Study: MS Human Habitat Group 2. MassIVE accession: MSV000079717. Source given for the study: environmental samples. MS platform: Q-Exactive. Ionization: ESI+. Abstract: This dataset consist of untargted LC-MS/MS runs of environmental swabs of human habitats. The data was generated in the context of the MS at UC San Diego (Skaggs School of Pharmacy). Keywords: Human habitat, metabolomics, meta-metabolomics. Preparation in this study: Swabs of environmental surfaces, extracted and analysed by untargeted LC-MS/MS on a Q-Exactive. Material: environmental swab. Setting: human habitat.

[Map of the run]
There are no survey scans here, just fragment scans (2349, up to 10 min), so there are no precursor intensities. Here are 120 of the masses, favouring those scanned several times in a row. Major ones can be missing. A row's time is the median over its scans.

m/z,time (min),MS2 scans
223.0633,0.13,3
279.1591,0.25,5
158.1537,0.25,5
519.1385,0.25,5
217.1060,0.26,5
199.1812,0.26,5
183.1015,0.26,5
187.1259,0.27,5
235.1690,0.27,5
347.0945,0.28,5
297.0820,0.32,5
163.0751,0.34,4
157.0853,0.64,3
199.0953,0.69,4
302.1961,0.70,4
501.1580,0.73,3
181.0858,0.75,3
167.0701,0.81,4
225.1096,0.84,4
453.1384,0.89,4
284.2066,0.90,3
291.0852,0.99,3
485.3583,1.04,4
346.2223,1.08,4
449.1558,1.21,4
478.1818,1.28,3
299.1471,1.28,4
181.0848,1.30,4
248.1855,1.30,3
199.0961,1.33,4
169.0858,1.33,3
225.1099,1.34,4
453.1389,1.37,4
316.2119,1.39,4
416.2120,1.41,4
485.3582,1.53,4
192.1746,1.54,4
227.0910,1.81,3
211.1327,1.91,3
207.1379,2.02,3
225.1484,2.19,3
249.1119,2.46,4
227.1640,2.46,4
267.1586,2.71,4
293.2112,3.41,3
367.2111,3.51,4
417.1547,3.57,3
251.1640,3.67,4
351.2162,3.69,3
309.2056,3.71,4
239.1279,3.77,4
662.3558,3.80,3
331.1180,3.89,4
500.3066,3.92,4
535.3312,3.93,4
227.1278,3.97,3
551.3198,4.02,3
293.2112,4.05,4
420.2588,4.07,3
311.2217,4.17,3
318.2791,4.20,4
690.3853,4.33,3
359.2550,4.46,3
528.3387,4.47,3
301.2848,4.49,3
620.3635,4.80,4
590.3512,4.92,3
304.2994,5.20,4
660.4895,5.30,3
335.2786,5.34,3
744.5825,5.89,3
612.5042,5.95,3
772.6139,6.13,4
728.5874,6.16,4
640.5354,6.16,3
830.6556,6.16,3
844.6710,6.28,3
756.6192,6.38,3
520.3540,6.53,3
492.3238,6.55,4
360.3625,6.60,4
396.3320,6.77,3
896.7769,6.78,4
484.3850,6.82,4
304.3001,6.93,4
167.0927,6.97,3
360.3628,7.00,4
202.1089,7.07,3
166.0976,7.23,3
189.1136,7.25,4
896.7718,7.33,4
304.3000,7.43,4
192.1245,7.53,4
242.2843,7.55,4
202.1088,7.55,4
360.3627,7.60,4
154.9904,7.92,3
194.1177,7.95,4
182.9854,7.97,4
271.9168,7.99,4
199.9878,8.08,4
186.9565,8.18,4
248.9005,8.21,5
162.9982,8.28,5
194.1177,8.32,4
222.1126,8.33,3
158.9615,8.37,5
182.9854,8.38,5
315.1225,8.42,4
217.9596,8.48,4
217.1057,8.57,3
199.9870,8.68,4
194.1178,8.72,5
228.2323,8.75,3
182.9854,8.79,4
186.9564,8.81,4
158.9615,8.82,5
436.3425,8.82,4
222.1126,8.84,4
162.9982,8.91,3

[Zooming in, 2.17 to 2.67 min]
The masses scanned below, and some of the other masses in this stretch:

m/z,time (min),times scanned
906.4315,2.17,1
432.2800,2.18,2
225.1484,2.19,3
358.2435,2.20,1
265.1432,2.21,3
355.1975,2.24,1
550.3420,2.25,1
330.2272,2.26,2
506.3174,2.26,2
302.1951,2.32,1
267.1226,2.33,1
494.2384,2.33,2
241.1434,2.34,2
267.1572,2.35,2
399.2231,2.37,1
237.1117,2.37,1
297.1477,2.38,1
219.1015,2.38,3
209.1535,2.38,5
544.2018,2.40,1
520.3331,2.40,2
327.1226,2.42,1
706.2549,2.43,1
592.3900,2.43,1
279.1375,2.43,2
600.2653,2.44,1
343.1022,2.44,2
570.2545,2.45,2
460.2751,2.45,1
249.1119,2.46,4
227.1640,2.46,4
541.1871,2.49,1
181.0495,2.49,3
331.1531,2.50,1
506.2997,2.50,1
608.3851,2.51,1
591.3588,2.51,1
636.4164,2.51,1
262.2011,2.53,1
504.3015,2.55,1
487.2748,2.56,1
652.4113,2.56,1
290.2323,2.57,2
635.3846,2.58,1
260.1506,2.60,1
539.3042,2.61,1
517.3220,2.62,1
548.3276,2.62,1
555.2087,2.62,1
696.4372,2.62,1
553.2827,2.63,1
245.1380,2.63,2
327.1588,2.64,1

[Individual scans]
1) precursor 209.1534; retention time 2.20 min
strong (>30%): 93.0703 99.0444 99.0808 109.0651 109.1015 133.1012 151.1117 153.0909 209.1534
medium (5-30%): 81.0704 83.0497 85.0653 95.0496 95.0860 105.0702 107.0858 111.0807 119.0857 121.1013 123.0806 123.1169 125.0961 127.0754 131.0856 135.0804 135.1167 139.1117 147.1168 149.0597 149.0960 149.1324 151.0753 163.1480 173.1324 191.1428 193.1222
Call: The ion is C13H21O2+.

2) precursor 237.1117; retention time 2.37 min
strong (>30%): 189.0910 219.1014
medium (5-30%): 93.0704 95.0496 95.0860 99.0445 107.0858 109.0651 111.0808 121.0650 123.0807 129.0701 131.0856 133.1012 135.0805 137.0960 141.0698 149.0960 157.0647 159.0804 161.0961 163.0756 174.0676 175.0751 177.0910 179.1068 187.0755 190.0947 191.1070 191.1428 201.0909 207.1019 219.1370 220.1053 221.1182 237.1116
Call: Ion C13H17O4+, likely [M+H]+ of C13H16O4; structure open.

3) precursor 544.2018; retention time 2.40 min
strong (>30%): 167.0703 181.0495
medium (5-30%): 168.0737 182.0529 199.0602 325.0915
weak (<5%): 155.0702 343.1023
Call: Ion C24H34NO13+, likely [M+NH4]+ of C24H30O13; structure open.
Chance of each structure for C24H30O13 [M+NH4]+:
- COc1cc(C(=O)OCC2OC(Oc3c(OC)cc(CO)cc3OC)C(O)C(O)C2O)cc(OC)c1O (in silico) 0.18
- COc1cc(COC2OC(COC(=O)c3cc(OC)c(O)c(OC)c3)C(O)C(O)C2O)cc(OC)c1O (in silico) 0.03
- something else 0.79

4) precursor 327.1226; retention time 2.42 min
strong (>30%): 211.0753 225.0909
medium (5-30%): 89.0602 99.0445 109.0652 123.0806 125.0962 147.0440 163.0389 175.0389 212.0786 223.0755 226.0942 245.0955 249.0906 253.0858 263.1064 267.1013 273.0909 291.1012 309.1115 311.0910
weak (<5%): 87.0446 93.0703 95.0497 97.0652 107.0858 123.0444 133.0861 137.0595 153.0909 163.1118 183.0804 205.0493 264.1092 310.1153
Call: The ion is C19H19O5+.

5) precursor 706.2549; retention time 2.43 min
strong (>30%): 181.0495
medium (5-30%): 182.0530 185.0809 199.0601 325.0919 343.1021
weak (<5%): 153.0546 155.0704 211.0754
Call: Ion C30H44NO18+, likely [M+NH4]+ of C30H40O18; structure open. Likely class: Tannins.

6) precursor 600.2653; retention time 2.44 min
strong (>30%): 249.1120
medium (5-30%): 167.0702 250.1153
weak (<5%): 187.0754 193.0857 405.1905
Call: C28H38O13, seen as [M+NH4]+. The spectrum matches Lyoniresinol 9'-glucoside, COc1cc(C2c3c(cc(OC)c(O)c3OC)CC(CO)C2COC2OC(CO)C(O)C(O)C2O)cc(OC)c1O (MSI level 2). The spectrum does not separate it from COc1cc(C2c3cc(OC)c(OC4OC(CO)C(O)C(O)C4O)c(OC)c3CC(CO)C2CO)cc(OC)c1O.

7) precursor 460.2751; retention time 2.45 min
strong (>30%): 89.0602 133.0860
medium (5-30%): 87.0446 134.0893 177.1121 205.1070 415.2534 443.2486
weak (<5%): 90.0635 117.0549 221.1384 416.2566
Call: Ion C19H42NO11+, likely [M+NH4]+ of C19H38O11; structure open. Likely class: Carboxylic acids and derivatives.
Chance of each structure for C19H38O11 [M+NH4]+:
- O=COCCOCCOCCOCCOCCOCCOCCOCCOCCO (in silico) 0.18
- O=C(O)CCOCCOCCOCCOCCOCCOCCOCCOCCO 0.12
- something else 0.70

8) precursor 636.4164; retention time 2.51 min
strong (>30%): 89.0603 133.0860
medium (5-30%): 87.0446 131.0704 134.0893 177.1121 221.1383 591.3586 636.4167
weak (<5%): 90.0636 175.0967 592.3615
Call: Ion C28H62NO14+, likely [M+NH4]+ of C28H58O14; structure open.
Chance of each structure for C28H58O14 [M+NH4]+:
- CCOCCOCCOCCOCCOCCOCCOCCOCCOCCOCCOCCOCCOCCO 0.19
- OCCOCCOCCOCCOCCOCCOCCCCOCCOCCOCCOCCOCCOCCO (in silico) 0.13
- something else 0.68

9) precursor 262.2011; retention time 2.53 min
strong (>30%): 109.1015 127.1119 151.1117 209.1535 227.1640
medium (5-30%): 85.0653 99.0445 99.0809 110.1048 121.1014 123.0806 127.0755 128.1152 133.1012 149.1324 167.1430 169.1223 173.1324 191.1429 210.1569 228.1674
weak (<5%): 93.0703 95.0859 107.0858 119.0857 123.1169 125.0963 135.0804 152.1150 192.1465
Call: Ion C13H28NO4+, likely [M+NH4]+ of C13H24O4; structure open.
Chance of each structure for C13H24O4 [M+NH4]+:
- CC(=O)CCC(O)C1(C)CCC(C(C)(C)O)O1 0.11
- something else 0.89

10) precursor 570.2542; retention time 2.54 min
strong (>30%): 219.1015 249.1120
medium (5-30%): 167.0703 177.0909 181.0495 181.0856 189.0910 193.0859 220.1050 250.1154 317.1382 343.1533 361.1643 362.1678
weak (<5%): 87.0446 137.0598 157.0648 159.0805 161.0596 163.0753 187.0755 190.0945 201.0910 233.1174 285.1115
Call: Ion C27H40NO12+, likely [M+NH4]+ of C27H36O12; structure open.

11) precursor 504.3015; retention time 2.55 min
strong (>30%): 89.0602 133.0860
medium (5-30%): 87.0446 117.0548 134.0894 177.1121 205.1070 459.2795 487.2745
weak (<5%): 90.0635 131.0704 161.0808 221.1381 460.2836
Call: Ion C21H46NO12+, likely [M+NH4]+ of C21H42O12; structure open.
Chance of each structure for C21H42O12 [M+NH4]+:
- O=C(O)CCOCCOCCOCCOCCOCCOCCOCCOCCOCCO 0.15
- COC(=O)COCCOCCOCCOCCOCCOCCOCCOCCOCCO 0.07
- something else 0.78

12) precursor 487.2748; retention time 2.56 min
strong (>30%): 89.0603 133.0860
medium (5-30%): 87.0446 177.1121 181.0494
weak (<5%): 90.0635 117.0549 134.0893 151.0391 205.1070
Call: Appears at about the same time as scan 11, and the two masses fit one molecule, C21H42O12, as [M+NH4]+ there and [M+H]+ here. That would make the ion C21H43O12+.

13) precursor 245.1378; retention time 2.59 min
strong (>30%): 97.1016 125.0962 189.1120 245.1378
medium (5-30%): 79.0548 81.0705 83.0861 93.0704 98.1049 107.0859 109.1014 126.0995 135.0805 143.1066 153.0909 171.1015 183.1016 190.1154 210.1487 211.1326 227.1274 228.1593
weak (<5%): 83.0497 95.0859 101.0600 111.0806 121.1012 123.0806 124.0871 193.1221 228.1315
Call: The ion is C12H21O5+.

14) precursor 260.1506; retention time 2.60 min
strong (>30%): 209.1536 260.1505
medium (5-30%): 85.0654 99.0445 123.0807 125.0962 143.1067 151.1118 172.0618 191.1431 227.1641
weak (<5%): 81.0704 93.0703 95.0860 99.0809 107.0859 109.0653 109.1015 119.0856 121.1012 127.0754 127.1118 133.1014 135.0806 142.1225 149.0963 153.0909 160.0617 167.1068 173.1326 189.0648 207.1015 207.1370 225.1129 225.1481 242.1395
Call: Best ion formula, uncertain: C12H22NO5+. A better scan would help confirm this.

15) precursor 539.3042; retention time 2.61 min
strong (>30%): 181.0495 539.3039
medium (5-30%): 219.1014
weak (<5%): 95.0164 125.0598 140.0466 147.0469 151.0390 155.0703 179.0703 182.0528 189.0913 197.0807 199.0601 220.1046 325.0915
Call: Tentatively COCCOCCOCCOCCOCCOCCOCCOCCOCCOCCOCCO (C23H48O12, [M+Na]+). This ion alone may not settle the call.

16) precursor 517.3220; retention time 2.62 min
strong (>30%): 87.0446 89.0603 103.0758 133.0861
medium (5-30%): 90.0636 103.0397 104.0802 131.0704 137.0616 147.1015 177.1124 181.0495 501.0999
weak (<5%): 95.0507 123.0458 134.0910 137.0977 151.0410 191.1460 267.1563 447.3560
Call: Elutes with scan 15, and together they fit one molecule, C23H48O12, as [M+Na]+ there and [M+H]+ here. Tentatively COCCOCCOCCOCCOCCOCCOCCOCCOCCOCCOCCO (C23H48O12, [M+H]+).
Chance of each structure for C23H48O12 [M+H]+:
- COCCOCCOCCOCCOCCOCCOCCOCCOCCOCCOCCO 0.68
- something else 0.32

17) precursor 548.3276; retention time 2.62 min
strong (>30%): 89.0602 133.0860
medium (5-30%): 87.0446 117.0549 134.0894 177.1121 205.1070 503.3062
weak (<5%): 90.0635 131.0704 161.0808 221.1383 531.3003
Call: Ion C23H50NO13+, likely [M+NH4]+ of C23H46O13; structure open.
Chance of each structure for C23H46O13 [M+NH4]+:
- O=C(O)CCOCCOCCOCCOCCOCCOCCOCCOCCOCCOCCO 0.20
- COC(=O)COCCOCCOCCOCCOCCOCCOCCOCCOCCOCCO 0.12
- O=COCCOCCOCCOCCOCCOCCOCCOCCOCCOCCOCCO (in silico) 0.11
- something else 0.57

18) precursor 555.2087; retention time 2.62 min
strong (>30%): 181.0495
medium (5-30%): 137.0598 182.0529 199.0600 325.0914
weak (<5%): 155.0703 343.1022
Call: Ion C26H35O13+, likely [M+H]+ of C26H34O13; structure open.
Chance of each structure for C26H34O13 [M+H]+:
- COc1cc(C(=O)OCC2OC(Oc3c(OC)cc(CCCO)cc3OC)C(O)C(O)C2O)cc(OC)c1O (in silico) 0.12
- something else 0.88

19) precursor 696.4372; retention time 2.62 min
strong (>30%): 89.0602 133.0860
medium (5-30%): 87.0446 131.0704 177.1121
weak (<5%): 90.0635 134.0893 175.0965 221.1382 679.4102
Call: Likely HO-PEG15-OH, OCCOCCOCCOCCOCCOCCOCCOCCOCCOCCOCCOCCOCCOCCOCCO (C30H62O16, [M+NH4]+).
Chance of each structure for C30H62O16 [M+NH4]+:
- HO-PEG15-OH, OCCOCCOCCOCCOCCOCCOCCOCCOCCOCCOCCOCCOCCOCCOCCO 0.89
- something else 0.11

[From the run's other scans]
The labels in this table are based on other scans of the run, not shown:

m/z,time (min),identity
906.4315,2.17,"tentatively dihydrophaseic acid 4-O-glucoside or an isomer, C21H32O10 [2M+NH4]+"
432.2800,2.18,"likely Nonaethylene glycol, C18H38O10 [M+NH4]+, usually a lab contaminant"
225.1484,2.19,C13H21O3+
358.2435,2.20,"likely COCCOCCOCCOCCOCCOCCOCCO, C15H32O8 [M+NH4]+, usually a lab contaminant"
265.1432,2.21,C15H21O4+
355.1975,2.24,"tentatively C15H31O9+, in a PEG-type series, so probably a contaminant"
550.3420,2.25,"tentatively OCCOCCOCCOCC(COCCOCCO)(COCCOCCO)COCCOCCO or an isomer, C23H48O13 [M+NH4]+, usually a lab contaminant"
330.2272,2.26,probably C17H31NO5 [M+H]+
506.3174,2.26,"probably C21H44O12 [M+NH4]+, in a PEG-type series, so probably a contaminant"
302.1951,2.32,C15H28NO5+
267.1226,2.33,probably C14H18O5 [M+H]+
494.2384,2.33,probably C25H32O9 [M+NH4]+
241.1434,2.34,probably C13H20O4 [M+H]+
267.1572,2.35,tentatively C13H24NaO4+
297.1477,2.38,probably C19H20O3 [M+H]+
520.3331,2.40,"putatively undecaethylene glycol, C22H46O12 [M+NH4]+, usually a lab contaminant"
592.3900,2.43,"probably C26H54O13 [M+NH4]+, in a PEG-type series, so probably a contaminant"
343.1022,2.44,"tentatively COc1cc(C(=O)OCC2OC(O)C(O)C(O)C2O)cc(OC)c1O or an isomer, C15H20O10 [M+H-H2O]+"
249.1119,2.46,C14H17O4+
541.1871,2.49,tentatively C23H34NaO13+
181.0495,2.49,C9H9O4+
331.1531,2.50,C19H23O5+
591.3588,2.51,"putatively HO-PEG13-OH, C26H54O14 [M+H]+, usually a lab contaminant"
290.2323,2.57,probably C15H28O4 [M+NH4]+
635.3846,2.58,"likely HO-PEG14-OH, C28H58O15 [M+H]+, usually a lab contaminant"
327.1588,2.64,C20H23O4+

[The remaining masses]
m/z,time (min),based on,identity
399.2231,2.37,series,"probably an ethoxylated polymer, one of a series 44.026 Da apart in neutral mass"
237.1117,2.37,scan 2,probably C13H16O4 [M+H]+
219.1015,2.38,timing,probably [M+H-H2O]+ of the molecule that gives 237.1117 (C13H16O4)
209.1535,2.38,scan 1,C13H21O2+
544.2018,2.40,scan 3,probably C24H30O13 [M+NH4]+
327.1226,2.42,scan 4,C19H19O5+
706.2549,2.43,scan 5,probably C30H40O18 [M+NH4]+
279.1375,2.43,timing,probably [M+H-H2O]+ of the molecule that gives 297.1477 (C19H20O3)
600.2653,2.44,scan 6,"putatively Lyoniresinol 9'-glucoside or an isomer, C28H38O13 [M+NH4]+"
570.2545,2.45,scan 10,probably C27H36O12 [M+NH4]+
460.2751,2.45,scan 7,"probably C19H38O11 [M+NH4]+, in a PEG-type series, so probably a contaminant"
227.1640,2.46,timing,probably [M+H-H2O]+ of the molecule that gives 262.2011 (C13H24O4)
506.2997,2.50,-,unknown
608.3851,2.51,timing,"probably [M+NH4]+ of the molecule that gives 591.3588 (putatively HO-PEG13-OH), usually a lab contaminant"
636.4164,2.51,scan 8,"probably C28H58O14 [M+NH4]+, in a PEG-type series, so probably a contaminant"
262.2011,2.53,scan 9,probably C13H24O4 [M+NH4]+
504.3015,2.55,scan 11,"probably C21H42O12 [M+NH4]+, in a PEG-type series, so probably a contaminant"
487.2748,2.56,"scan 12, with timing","probably [M+H]+ of the molecule that gives 504.3015 (C21H42O12), in a PEG-type series, so probably a contaminant"
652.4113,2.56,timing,"probably [M+NH4]+ of the molecule that gives 635.3846 (likely HO-PEG14-OH), usually a lab contaminant"
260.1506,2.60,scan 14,tentatively C12H22NO5+
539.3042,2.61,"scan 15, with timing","probably [M+Na]+ of the molecule that gives 517.3220 (tentatively COCCOCCOCCOCCOCCOCCOCCOCCOCCOCCOCCO), usually a lab contaminant"
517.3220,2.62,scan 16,"tentatively COCCOCCOCCOCCOCCOCCOCCOCCOCCOCCOCCO, C23H48O12 [M+H]+, usually a lab contaminant"
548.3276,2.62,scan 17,"probably C23H46O13 [M+NH4]+, in a PEG-type series, so probably a contaminant"
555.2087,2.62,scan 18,probably C26H34O13 [M+H]+
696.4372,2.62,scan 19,"likely HO-PEG15-OH, C30H62O16 [M+NH4]+, usually a lab contaminant"
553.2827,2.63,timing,"probably [M+Na]+ of the molecule that gives 548.3276 (C23H46O13), in a PEG-type series, so probably a contaminant"
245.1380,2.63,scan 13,C12H21O5+

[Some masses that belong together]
- At 2.37 min, 2 masses probably come from one molecule, C13H16O4: 237.1117 [M+H]+ and 219.1015 [M+H-H2O]+.
- At 2.38 min, 2 masses probably come from one molecule, C19H20O3: 297.1477 [M+H]+ and 279.1375 [M+H-H2O]+.
- At 2.51 min, 2 masses probably come from one molecule, putatively HO-PEG13-OH (C26H54O14), usually a lab contaminant: 591.3588 [M+H]+ and 608.3851 [M+NH4]+.
- At 2.53 min, 2 masses probably come from one molecule, C13H24O4: 262.2011 [M+NH4]+ and 227.1640 [M+H-H2O]+.
- At 2.55 min, 2 masses probably come from one molecule, C21H42O12, in a PEG-type series, so probably a contaminant: 504.3015 [M+NH4]+ and 487.2748 [M+H]+.
- At 2.58 min, 2 masses probably come from one molecule, likely HO-PEG14-OH (C28H58O15), usually a lab contaminant: 635.3846 [M+H]+ and 652.4113 [M+NH4]+.
- At 2.62 min, 2 masses probably come from one molecule, tentatively COCCOCCOCCOCCOCCOCCOCCOCCOCCOCCOCCO (C23H48O12), usually a lab contaminant: 517.3220 [M+H]+ and 539.3042 [M+Na]+.
- At 2.62 min, 2 masses probably come from one molecule, C23H46O13, in a PEG-type series, so probably a contaminant: 548.3276 [M+NH4]+ and 553.2827 [M+Na]+.